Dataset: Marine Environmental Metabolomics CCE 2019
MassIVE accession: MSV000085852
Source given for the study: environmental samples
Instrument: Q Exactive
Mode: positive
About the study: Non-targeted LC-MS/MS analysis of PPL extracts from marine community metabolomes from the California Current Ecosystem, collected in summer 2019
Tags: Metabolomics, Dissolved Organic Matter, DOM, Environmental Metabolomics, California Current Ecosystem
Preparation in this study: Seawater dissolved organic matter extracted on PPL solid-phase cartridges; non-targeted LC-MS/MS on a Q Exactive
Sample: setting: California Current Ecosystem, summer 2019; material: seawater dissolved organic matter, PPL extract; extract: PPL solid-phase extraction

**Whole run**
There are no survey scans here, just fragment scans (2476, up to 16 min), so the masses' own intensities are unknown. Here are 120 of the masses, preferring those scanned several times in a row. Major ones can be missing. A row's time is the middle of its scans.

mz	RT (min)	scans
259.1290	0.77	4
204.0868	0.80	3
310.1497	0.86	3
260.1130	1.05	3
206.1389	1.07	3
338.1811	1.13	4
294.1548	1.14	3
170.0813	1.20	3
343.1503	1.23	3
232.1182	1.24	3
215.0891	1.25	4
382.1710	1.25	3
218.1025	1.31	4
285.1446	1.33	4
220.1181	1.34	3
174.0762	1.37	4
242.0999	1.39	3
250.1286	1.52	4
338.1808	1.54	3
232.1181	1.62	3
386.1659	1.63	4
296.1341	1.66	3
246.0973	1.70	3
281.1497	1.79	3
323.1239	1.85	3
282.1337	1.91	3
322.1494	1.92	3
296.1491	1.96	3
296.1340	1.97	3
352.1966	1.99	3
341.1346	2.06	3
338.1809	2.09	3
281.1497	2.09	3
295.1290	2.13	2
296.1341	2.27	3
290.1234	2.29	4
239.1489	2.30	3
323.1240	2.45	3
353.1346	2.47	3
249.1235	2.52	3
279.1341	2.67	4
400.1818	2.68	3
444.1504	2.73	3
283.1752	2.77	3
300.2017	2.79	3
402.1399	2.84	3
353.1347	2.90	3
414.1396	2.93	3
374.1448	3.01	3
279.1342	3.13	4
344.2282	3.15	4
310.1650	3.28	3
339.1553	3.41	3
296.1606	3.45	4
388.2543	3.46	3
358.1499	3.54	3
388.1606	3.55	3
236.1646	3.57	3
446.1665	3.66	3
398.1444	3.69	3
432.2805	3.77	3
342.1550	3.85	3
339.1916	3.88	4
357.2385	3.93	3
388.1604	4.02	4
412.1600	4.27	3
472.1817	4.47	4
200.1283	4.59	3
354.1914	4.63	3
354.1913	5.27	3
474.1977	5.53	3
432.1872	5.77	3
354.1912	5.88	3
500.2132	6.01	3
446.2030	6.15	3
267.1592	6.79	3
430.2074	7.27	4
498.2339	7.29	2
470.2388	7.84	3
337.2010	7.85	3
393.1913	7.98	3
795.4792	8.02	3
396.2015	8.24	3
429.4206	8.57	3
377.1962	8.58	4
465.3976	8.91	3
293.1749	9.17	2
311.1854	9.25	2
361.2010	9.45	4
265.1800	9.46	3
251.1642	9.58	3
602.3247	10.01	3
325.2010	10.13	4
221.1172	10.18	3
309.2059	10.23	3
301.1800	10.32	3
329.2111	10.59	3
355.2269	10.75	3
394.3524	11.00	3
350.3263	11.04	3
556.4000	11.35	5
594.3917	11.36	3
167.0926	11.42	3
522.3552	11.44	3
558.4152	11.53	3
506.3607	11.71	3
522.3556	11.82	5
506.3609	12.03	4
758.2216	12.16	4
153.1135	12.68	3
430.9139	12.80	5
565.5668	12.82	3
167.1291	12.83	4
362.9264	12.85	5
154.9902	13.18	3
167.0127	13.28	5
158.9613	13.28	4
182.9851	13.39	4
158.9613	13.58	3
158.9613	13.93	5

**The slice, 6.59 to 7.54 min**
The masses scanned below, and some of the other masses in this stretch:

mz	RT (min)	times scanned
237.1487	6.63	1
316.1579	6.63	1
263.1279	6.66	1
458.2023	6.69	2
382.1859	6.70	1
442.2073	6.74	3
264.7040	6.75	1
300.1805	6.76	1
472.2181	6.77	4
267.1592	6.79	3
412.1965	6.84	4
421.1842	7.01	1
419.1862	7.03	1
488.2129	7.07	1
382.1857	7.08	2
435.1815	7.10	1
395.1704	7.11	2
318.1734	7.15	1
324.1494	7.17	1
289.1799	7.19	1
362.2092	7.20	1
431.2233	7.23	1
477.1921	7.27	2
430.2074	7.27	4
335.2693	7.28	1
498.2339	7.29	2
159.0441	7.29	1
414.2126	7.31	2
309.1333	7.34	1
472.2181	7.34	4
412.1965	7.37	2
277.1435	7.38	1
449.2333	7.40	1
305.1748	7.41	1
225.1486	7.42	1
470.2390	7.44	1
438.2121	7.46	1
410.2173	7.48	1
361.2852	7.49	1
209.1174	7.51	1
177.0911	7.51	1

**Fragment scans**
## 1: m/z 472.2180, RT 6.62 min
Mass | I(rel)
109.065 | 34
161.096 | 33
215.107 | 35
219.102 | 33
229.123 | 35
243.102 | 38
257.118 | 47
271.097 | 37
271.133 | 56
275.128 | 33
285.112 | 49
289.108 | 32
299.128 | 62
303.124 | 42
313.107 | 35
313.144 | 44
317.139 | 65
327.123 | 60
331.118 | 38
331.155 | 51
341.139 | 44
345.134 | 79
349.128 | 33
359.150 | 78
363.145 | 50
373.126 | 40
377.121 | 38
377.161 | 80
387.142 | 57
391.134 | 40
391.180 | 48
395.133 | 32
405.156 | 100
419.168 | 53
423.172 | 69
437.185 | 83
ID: Likely formula C22H30O10 ([M+NH4]+, ion C22H34NO10+). (p = 0.96).
Peak assignments: m/z 405.156 C21H25O8+ | m/z 395.133 C19H23O9+ | m/z 377.161 C20H25O7+ | m/z 363.145 C19H23O7+ | m/z 359.150 C20H23O6+ | m/z 345.134 C19H21O6+ | m/z 341.139 C20H21O5+ | m/z 331.155 C19H23O5+ | m/z 327.123 C19H19O5+ | m/z 313.144 C19H21O4+ | m/z 275.128 C16H19O4+ (C6H15NO6 lost) | m/z 257.118 C16H17O3+ | m/z 243.102 C15H15O3+ | m/z 229.123 C15H17O2+ | m/z 219.102 C13H15O3+ | m/z 215.107 C14H15O2+ | m/z 161.096 C11H13O+ | m/z 109.065 C7H9O+

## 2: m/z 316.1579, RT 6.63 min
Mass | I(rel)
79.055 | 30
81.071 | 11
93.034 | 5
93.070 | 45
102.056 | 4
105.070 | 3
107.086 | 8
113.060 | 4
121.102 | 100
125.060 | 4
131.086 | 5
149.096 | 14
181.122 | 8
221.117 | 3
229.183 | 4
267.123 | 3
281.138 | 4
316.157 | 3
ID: The ion is C15H26NO4S+. (p = 1.00).
Peak assignments: m/z 316.157 C15H26NO4S+ precursor | m/z 181.122 C11H17O2+ (C4H9NO2S lost) | m/z 149.096 C10H13O+ (C5H13NO3S lost) | m/z 131.086 C10H11+ | m/z 121.102 C9H13+ (C6H13NO4S lost) | m/z 113.060 C6H9O2+ | m/z 107.086 C8H11+ | m/z 93.070 C7H9+ | m/z 93.034 C6H5O+ | m/z 81.071 C6H9+ | m/z 79.055 C6H7+

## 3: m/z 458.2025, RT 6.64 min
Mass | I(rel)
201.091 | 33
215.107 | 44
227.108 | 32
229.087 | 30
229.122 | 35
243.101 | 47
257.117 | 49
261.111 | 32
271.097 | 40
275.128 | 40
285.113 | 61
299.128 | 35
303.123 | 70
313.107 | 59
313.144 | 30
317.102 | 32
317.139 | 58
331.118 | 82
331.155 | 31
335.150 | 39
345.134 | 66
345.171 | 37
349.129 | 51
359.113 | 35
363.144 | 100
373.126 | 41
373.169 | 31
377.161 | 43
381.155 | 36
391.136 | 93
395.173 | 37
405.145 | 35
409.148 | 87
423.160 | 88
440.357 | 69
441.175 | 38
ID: Likely formula C21H28O10 ([M+NH4]+, ion C21H32NO10+). (p = 0.97).
Peak assignments: m/z 381.155 C19H25O8+ (C2H7NO2 lost) | m/z 377.161 C20H25O7+ | m/z 363.144 C19H23O7+ | m/z 359.113 C19H19O7+ | m/z 349.129 C18H21O7+ | m/z 345.171 C20H25O5+ | m/z 345.134 C19H21O6+ | m/z 335.150 C18H23O6+ (C3H9NO4 lost) | m/z 331.155 C19H23O5+ | m/z 331.118 C18H19O6+ | m/z 317.139 C18H21O5+ | m/z 313.144 C19H21O4+ | m/z 313.107 C18H17O5+ | m/z 299.128 C18H19O4+ | m/z 275.128 C16H19O4+ (C5H13NO6 lost) | m/z 243.101 C15H15O3+ | m/z 229.122 C15H17O2+ | m/z 229.087 C14H13O3+ | m/z 227.108 C15H15O2+ | m/z 215.107 C14H15O2+ | m/z 201.091 C13H13O2+

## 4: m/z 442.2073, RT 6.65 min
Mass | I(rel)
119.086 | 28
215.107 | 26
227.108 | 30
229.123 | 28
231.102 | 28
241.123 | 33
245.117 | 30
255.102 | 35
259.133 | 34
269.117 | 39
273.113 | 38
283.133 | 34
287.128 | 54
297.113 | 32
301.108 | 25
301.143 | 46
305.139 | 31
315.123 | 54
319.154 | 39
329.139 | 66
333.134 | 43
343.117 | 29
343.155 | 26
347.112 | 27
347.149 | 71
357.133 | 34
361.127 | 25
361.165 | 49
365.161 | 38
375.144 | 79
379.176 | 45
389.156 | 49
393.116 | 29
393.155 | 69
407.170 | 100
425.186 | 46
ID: Likely formula C21H28O9 ([M+NH4]+, ion C21H32NO9+). (p = 0.98).
Peak assignments: m/z 407.170 C21H27O8+ (H2O + NH3 lost) | m/z 393.155 C20H25O8+ | m/z 379.176 C20H27O7+ (CH5NO2 lost) | m/z 375.144 C20H23O7+ | m/z 365.161 C19H25O7+ (C2H7NO2 lost) | m/z 361.165 C20H25O6+ | m/z 357.133 C20H21O6+ | m/z 347.149 C19H23O6+ | m/z 343.155 C20H23O5+ | m/z 343.117 C19H19O6+ | m/z 333.134 C18H21O6+ | m/z 329.139 C19H21O5+ | m/z 319.154 C18H23O5+ (C3H9NO4 lost) | m/z 315.123 C18H19O5+ | m/z 305.139 C17H21O5+ (C4H11NO4 lost) | m/z 301.143 C18H21O4+ | m/z 297.113 C18H17O4+ | m/z 283.133 C18H19O3+ | m/z 259.133 C16H19O3+ (C5H13NO6 lost) | m/z 245.117 C15H17O3+ (C6H15NO6 lost) | m/z 241.123 C16H17O2+ | m/z 231.102 C14H15O3+ | m/z 229.123 C15H17O2+ | m/z 227.108 C15H15O2+ | m/z 215.107 C14H15O2+ | m/z 119.086 C9H11+

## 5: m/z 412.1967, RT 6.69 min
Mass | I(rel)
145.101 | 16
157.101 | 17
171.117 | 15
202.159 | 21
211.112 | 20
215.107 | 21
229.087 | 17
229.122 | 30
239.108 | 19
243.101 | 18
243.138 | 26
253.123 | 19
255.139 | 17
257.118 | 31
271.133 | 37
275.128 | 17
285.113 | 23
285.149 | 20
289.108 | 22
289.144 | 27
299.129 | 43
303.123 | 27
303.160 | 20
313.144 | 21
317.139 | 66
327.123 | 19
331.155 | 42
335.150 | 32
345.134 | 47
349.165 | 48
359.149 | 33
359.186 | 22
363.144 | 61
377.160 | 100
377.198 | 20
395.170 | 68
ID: The ion is C20H30NO8+. (p = 1.00).
Peak assignments: m/z 395.170 C20H27O8+ (NH3 lost) | m/z 377.160 C20H25O7+ (H2O + NH3 lost) | m/z 363.144 C19H23O7+ | m/z 359.149 C20H23O6+ (2 H2O + NH3 lost) | m/z 349.165 C19H25O6+ (CH5NO2 lost) | m/z 345.134 C19H21O6+ | m/z 335.150 C18H23O6+ (C2H7NO2 lost) | m/z 331.155 C19H23O5+ | m/z 327.123 C19H19O5+ | m/z 317.139 C18H21O5+ | m/z 313.144 C19H21O4+ | m/z 303.160 C18H23O4+ (C2H7NO4 lost) | m/z 303.123 C17H19O5+ | m/z 299.129 C18H19O4+ | m/z 289.144 C17H21O4+ (C3H9NO4 lost) | m/z 285.149 C18H21O3+ | m/z 285.113 C17H17O4+ | m/z 275.128 C16H19O4+ (C4H11NO4 lost) | m/z 271.133 C17H19O3+ | m/z 255.139 C17H19O2+ | m/z 253.123 C17H17O2+ | m/z 243.138 C16H19O2+ (C4H11NO6 lost) | m/z 229.122 C15H17O2+ (C5H13NO6 lost) | m/z 215.107 C14H15O2+ (C6H15NO6 lost) | m/z 211.112 C15H15O+ | m/z 202.159 C14H20N+ | m/z 171.117 C13H15+ | m/z 157.101 C12H13+

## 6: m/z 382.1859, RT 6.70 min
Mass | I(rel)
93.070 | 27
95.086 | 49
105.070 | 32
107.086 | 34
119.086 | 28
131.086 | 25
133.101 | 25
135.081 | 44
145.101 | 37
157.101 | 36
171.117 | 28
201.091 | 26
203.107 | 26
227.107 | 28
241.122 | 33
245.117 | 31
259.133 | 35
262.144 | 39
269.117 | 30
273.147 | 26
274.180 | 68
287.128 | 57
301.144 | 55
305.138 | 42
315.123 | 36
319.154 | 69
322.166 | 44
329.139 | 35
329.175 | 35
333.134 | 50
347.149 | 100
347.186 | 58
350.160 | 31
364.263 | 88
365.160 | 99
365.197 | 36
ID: The ion is C19H28NO7+. (p = 1.00).
Peak assignments: m/z 365.160 C19H25O7+ (NH3 lost) | m/z 350.160 C18H24NO6+ (CH4O lost) | m/z 347.149 C19H23O6+ (H2O + NH3 lost) | m/z 333.134 C18H21O6+ | m/z 329.139 C19H21O5+ (2 H2O + NH3 lost) | m/z 322.166 C17H24NO5+ (C2H4O2 lost) | m/z 319.154 C18H23O5+ (CH5NO2 lost) | m/z 315.123 C18H19O5+ | m/z 305.138 C17H21O5+ (C2H7NO2 lost) | m/z 301.144 C18H21O4+ | m/z 287.128 C17H19O4+ | m/z 274.180 C17H24NO2+ (C2H4O5 lost) | m/z 269.117 C17H17O3+ | m/z 262.144 C15H20NO3+ (C4H8O4 lost) | m/z 259.133 C16H19O3+ (C3H9NO4 lost) | m/z 245.117 C15H17O3+ (C4H11NO4 lost) | m/z 241.122 C16H17O2+ | m/z 203.107 C13H15O2+ (C6H13NO5 lost) | m/z 201.091 C13H13O2+ (C6H15NO5 lost) | m/z 171.117 C13H15+ | m/z 157.101 C12H13+ | m/z 135.081 C9H11O+ | m/z 133.101 C10H13+ | m/z 131.086 C10H11+ | m/z 119.086 C9H11+ | m/z 107.086 C8H11+ | m/z 105.070 C8H9+ | m/z 95.086 C7H11+ | m/z 93.070 C7H9+

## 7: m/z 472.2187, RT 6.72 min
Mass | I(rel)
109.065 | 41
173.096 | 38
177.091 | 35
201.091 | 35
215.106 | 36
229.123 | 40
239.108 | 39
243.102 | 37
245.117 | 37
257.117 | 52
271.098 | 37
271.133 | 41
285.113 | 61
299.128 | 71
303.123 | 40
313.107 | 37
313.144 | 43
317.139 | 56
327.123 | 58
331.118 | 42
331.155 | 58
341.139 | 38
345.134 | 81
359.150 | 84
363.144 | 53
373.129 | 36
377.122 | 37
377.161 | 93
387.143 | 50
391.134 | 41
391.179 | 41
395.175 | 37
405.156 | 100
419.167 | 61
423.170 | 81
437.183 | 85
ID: Likely formula C22H30O10 ([M+NH4]+, ion C22H34NO10+). (p = 0.96).
Peak assignments: m/z 437.183 C22H29O9+ (H2O + NH3 lost) | m/z 405.156 C21H25O8+ | m/z 377.161 C20H25O7+ | m/z 373.129 C20H21O7+ | m/z 363.144 C19H23O7+ | m/z 359.150 C20H23O6+ | m/z 345.134 C19H21O6+ | m/z 341.139 C20H21O5+ | m/z 331.155 C19H23O5+ | m/z 327.123 C19H19O5+ | m/z 313.144 C19H21O4+ | m/z 257.117 C16H17O3+ | m/z 245.117 C15H17O3+ | m/z 243.102 C15H15O3+ | m/z 229.123 C15H17O2+ | m/z 215.106 C14H15O2+ | m/z 201.091 C13H13O2+ | m/z 177.091 C11H13O2+ | m/z 173.096 C12H13O+ | m/z 109.065 C7H9O+

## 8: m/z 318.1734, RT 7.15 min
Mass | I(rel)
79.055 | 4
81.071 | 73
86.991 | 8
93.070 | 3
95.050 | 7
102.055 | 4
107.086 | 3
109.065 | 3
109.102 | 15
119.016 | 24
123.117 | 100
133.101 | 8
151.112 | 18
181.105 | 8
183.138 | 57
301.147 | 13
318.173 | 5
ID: The ion is C15H28NO4S+. (p = 0.96). Likely class: Carboxylic acids and derivatives.
Peak assignments: m/z 318.173 C15H28NO4S+ precursor | m/z 301.147 C15H25O4S+ (NH3 lost) | m/z 183.138 C11H19O2+ (C4H9NO2S lost) | m/z 181.105 C11H17S+ (C4H11NO4 lost) | m/z 151.112 C10H15O+ (C5H13NO3S lost) | m/z 133.101 C10H13+ | m/z 123.117 C9H15+ (C6H13NO4S lost) | m/z 119.016 C4H7O2S+ (C11H21NO2 lost) | m/z 109.102 C8H13+ | m/z 102.055 C4H8NO2+ | m/z 95.050 C6H7O+ | m/z 86.991 C3H3OS+ | m/z 81.071 C6H9+ | m/z 79.055 C6H7+

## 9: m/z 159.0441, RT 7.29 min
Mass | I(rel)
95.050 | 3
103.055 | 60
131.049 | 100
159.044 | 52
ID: The ion is C10H7O2+. (p = 1.00).
Peak assignments: m/z 159.044 C10H7O2+ precursor | m/z 131.049 C9H7O+ (CO lost) | m/z 103.055 C8H7+ (C2O2 lost)

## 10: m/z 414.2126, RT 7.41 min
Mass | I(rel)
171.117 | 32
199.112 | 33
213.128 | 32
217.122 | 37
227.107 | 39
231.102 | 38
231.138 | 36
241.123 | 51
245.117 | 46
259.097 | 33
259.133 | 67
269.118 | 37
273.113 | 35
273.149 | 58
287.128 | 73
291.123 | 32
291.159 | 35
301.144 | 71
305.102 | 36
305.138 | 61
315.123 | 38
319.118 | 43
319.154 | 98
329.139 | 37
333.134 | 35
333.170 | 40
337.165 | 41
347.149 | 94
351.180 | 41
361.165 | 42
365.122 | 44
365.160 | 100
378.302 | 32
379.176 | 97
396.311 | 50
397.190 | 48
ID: Likely formula C20H28O8 ([M+NH4]+, ion C20H32NO8+). (p = 0.98).
Peak assignments: m/z 379.176 C20H27O7+ (H2O + NH3 lost) | m/z 365.160 C19H25O7+ | m/z 361.165 C20H25O6+ (2 H2O + NH3 lost) | m/z 351.180 C19H27O6+ (CH5NO2 lost) | m/z 347.149 C19H23O6+ | m/z 337.165 C18H25O6+ (C2H7NO2 lost) | m/z 333.170 C19H25O5+ | m/z 333.134 C18H21O6+ | m/z 329.139 C19H21O5+ | m/z 319.154 C18H23O5+ | m/z 319.118 C17H19O6+ | m/z 315.123 C18H19O5+ | m/z 305.138 C17H21O5+ | m/z 301.144 C18H21O4+ | m/z 291.159 C17H23O4+ (C3H9NO4 lost) | m/z 287.128 C17H19O4+ | m/z 273.149 C17H21O3+ | m/z 269.118 C17H17O3+ | m/z 231.138 C15H19O2+ (C5H13NO6 lost) | m/z 227.107 C15H15O2+ | m/z 217.122 C14H17O2+ (C6H15NO6 lost) | m/z 213.128 C15H17O+ | m/z 199.112 C14H15O+ | m/z 171.117 C13H15+

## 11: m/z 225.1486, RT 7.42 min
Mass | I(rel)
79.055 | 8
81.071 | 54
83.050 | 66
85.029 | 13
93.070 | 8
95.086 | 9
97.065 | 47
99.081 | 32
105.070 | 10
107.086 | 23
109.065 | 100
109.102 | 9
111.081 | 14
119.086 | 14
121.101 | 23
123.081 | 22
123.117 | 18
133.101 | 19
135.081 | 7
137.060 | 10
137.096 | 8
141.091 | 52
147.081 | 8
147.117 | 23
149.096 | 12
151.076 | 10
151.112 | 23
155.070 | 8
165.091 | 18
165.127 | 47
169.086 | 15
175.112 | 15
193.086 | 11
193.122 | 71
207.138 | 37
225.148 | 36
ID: Likely formula C13H20O3 ([M+H]+, ion C13H21O3+). (p = 0.95).
Peak assignments: m/z 225.148 C13H21O3+ precursor | m/z 207.138 C13H19O2+ (H2O lost) | m/z 193.122 C12H17O2+ (CH4O lost) | m/z 175.112 C12H15O+ | m/z 169.086 C9H13O3+ (C4H8 lost) | m/z 165.127 C11H17O+ (C2H4O2 lost) | m/z 165.091 C10H13O2+ (C3H8O lost) | m/z 155.070 C8H11O3+ (C5H10 lost) | m/z 151.112 C10H15O+ (C3H6O2 lost) | m/z 151.076 C9H11O2+ (C4H10O lost) | m/z 149.096 C10H13O+ (C3H8O2 lost) | m/z 147.117 C11H15+ (C2H6O3 lost) | m/z 147.081 C10H11O+ | m/z 141.091 C8H13O2+ (C5H8O lost) | m/z 137.096 C9H13O+ (C4H8O2 lost) | m/z 137.060 C8H9O2+ (C5H12O lost) | m/z 135.081 C9H11O+ (C4H10O2 lost) | m/z 133.101 C10H13+ (C3H8O3 lost) | m/z 123.117 C9H15+ (C4H6O3 lost) | m/z 123.081 C8H11O+ (C5H10O2 lost) | m/z 121.101 C9H13+ (C4H8O3 lost) | m/z 119.086 C9H11+ (C4H10O3 lost) | m/z 111.081 C7H11O+ (C6H10O2 lost) | m/z 109.102 C8H13+ (C5H8O3 lost) | m/z 109.065 C7H9O+ (C6H12O2 lost) | m/z 107.086 C8H11+ (C5H10O3 lost) | m/z 105.070 C8H9+ (C5H12O3 lost) | m/z 99.081 C6H11O+ (C7H10O2 lost) | m/z 97.065 C6H9O+ (C7H12O2 lost) | m/z 95.086 C7H11+ (C6H10O3 lost) | m/z 93.070 C7H9+ (C6H12O3 lost) | m/z 85.029 C4H5O2+ (C9H16O lost) | m/z 83.050 C5H7O+ (C8H14O2 lost) | m/z 81.071 C6H9+ (C7H12O3 lost) | m/z 79.055 C6H7+ (C7H14O3 lost)

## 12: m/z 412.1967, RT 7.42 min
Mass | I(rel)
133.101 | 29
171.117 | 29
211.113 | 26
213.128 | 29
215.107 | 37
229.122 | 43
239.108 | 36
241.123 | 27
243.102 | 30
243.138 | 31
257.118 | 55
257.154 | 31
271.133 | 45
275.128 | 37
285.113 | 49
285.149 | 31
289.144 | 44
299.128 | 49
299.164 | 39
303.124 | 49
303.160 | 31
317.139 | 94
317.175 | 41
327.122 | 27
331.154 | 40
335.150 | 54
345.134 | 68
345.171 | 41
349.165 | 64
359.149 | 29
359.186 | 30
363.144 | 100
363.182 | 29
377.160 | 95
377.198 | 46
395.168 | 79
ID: Likely formula C20H26O8 ([M+NH4]+, ion C20H30NO8+). (p = 0.99).
Peak assignments: m/z 377.160 C20H25O7+ (H2O + NH3 lost) | m/z 363.144 C19H23O7+ | m/z 349.165 C19H25O6+ (CH5NO2 lost) | m/z 345.134 C19H21O6+ | m/z 335.150 C18H23O6+ (C2H7NO2 lost) | m/z 331.154 C19H23O5+ | m/z 317.175 C19H25O4+ (CH5NO4 lost) | m/z 317.139 C18H21O5+ | m/z 303.160 C18H23O4+ (C2H7NO4 lost) | m/z 303.124 C17H19O5+ | m/z 299.164 C19H23O3+ | m/z 299.128 C18H19O4+ | m/z 289.144 C17H21O4+ (C3H9NO4 lost) | m/z 285.149 C18H21O3+ | m/z 285.113 C17H17O4+ | m/z 275.128 C16H19O4+ (C4H11NO4 lost) | m/z 271.133 C17H19O3+ | m/z 257.154 C17H21O2+ (C3H9NO6 lost) | m/z 243.138 C16H19O2+ (C4H11NO6 lost) | m/z 229.122 C15H17O2+ (C5H13NO6 lost) | m/z 215.107 C14H15O2+ (C6H15NO6 lost) | m/z 213.128 C15H17O+ (C5H13NO7 lost) | m/z 211.113 C15H15O+ | m/z 171.117 C13H15+ | m/z 133.101 C10H13+

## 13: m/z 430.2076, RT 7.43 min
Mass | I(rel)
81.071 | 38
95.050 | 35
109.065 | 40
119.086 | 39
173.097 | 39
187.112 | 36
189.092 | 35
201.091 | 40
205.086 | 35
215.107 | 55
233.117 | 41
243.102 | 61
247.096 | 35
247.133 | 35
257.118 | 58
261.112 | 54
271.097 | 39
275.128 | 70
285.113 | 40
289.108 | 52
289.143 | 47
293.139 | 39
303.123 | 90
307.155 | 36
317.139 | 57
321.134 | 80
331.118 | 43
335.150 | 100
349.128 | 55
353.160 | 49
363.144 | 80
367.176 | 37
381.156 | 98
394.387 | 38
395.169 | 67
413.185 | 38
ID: Likely formula C20H28O9 ([M+NH4]+, ion C20H32NO9+). (p = 0.97).
Peak assignments: m/z 381.156 C19H25O8+ | m/z 367.176 C19H27O7+ (CH5NO2 lost) | m/z 363.144 C19H23O7+ | m/z 353.160 C18H25O7+ (C2H7NO2 lost) | m/z 349.128 C18H21O7+ | m/z 335.150 C18H23O6+ | m/z 331.118 C18H19O6+ | m/z 321.134 C17H21O6+ | m/z 317.139 C18H21O5+ | m/z 307.155 C17H23O5+ (C3H9NO4 lost) | m/z 303.123 C17H19O5+ | m/z 293.139 C16H21O5+ (C4H11NO4 lost) | m/z 289.143 C17H21O4+ | m/z 285.113 C17H17O4+ | m/z 247.133 C15H19O3+ (C5H13NO6 lost) | m/z 233.117 C14H17O3+ (C6H15NO6 lost) | m/z 215.107 C14H15O2+ | m/z 205.086 C12H13O3+ | m/z 201.091 C13H13O2+ | m/z 189.092 C12H13O2+ | m/z 187.112 C13H15O+ | m/z 173.097 C12H13O+ | m/z 119.086 C9H11+ | m/z 109.065 C7H9O+ | m/z 95.050 C6H7O+ | m/z 81.071 C6H9+

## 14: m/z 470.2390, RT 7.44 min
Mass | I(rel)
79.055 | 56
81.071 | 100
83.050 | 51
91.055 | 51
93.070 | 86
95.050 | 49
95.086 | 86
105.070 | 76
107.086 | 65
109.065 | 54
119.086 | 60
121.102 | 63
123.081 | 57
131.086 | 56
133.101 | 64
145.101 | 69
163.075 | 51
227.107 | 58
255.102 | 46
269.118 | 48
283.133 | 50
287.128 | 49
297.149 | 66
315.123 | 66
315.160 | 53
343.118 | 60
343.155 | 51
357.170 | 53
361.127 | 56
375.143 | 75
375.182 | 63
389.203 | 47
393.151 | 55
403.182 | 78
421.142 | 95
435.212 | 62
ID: The ion is C23H36NO9+. (p = 0.99).
Peak assignments: m/z 375.182 C21H27O6+ | m/z 357.170 C21H25O5+ | m/z 343.155 C20H23O5+ | m/z 255.102 C16H15O3+ | m/z 227.107 C15H15O2+ | m/z 163.075 C10H11O2+ | m/z 133.101 C10H13+ | m/z 131.086 C10H11+ | m/z 123.081 C8H11O+ | m/z 121.102 C9H13+ | m/z 119.086 C9H11+ | m/z 109.065 C7H9O+ | m/z 107.086 C8H11+ | m/z 105.070 C8H9+ | m/z 95.086 C7H11+ | m/z 95.050 C6H7O+ | m/z 93.070 C7H9+ | m/z 91.055 C7H7+ | m/z 83.050 C5H7O+ | m/z 81.071 C6H9+ | m/z 79.055 C6H7+

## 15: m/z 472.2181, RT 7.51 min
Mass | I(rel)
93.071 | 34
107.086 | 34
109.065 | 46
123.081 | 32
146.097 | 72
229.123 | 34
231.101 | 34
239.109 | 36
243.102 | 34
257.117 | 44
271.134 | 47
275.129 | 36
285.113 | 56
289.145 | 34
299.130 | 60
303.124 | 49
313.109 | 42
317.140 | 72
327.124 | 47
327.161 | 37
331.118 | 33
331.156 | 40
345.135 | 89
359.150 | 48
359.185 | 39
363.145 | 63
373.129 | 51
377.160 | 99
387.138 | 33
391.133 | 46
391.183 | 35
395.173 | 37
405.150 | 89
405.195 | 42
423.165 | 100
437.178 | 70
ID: The ion is C22H34NO10+. (p = 0.99).
Peak assignments: m/z 423.165 C21H27O9+ | m/z 377.160 C20H25O7+ | m/z 373.129 C20H21O7+ | m/z 363.145 C19H23O7+ | m/z 359.185 C21H27O5+ | m/z 359.150 C20H23O6+ | m/z 345.135 C19H21O6+ | m/z 331.156 C19H23O5+ | m/z 327.161 C20H23O4+ | m/z 327.124 C19H19O5+ | m/z 289.145 C17H21O4+ (C5H13NO6 lost) | m/z 275.129 C16H19O4+ (C6H15NO6 lost) | m/z 243.102 C15H15O3+ | m/z 231.101 C14H15O3+ | m/z 229.123 C15H17O2+ | m/z 123.081 C8H11O+ | m/z 109.065 C7H9O+ | m/z 107.086 C8H11+ | m/z 93.071 C7H9+

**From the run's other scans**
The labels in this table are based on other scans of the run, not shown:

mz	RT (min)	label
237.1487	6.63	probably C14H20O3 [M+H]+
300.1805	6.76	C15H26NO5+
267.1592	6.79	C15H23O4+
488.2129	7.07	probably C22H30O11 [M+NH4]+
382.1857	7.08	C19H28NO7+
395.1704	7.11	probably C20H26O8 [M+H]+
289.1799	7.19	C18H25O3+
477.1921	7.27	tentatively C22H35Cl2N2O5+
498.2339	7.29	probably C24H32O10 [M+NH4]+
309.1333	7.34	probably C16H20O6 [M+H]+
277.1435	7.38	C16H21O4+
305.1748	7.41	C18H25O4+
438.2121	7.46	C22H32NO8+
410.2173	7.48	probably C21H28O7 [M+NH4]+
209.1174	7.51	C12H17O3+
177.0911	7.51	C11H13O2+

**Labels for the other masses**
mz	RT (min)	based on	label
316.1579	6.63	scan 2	C15H26NO4S+
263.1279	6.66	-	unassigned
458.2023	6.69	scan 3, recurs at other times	probably C21H28O10 [M+NH4]+ (perhaps background, or a peak's tail)
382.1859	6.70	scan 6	C19H28NO7+
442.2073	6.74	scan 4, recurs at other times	probably C21H28O9 [M+NH4]+ (perhaps background, or a peak's tail)
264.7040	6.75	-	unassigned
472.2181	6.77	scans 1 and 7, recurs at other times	probably C22H30O10 [M+NH4]+ (perhaps background, or a peak's tail)
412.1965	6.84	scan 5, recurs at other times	C20H30NO8+ (perhaps background, or a peak's tail)
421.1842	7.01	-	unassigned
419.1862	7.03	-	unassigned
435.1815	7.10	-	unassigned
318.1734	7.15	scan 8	C15H28NO4S+
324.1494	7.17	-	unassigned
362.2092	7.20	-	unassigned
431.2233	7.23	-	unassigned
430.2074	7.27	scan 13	probably C20H28O9 [M+NH4]+
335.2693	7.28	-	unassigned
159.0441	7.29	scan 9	C10H7O2+
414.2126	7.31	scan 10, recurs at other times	probably C20H28O8 [M+NH4]+ (perhaps background, or a peak's tail)
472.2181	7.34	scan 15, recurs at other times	C22H34NO10+ (perhaps background, or a peak's tail)
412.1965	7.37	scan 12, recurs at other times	probably C20H26O8 [M+NH4]+ (perhaps background, or a peak's tail)
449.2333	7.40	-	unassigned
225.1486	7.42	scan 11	probably C13H20O3 [M+H]+
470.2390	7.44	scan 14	C23H36NO9+
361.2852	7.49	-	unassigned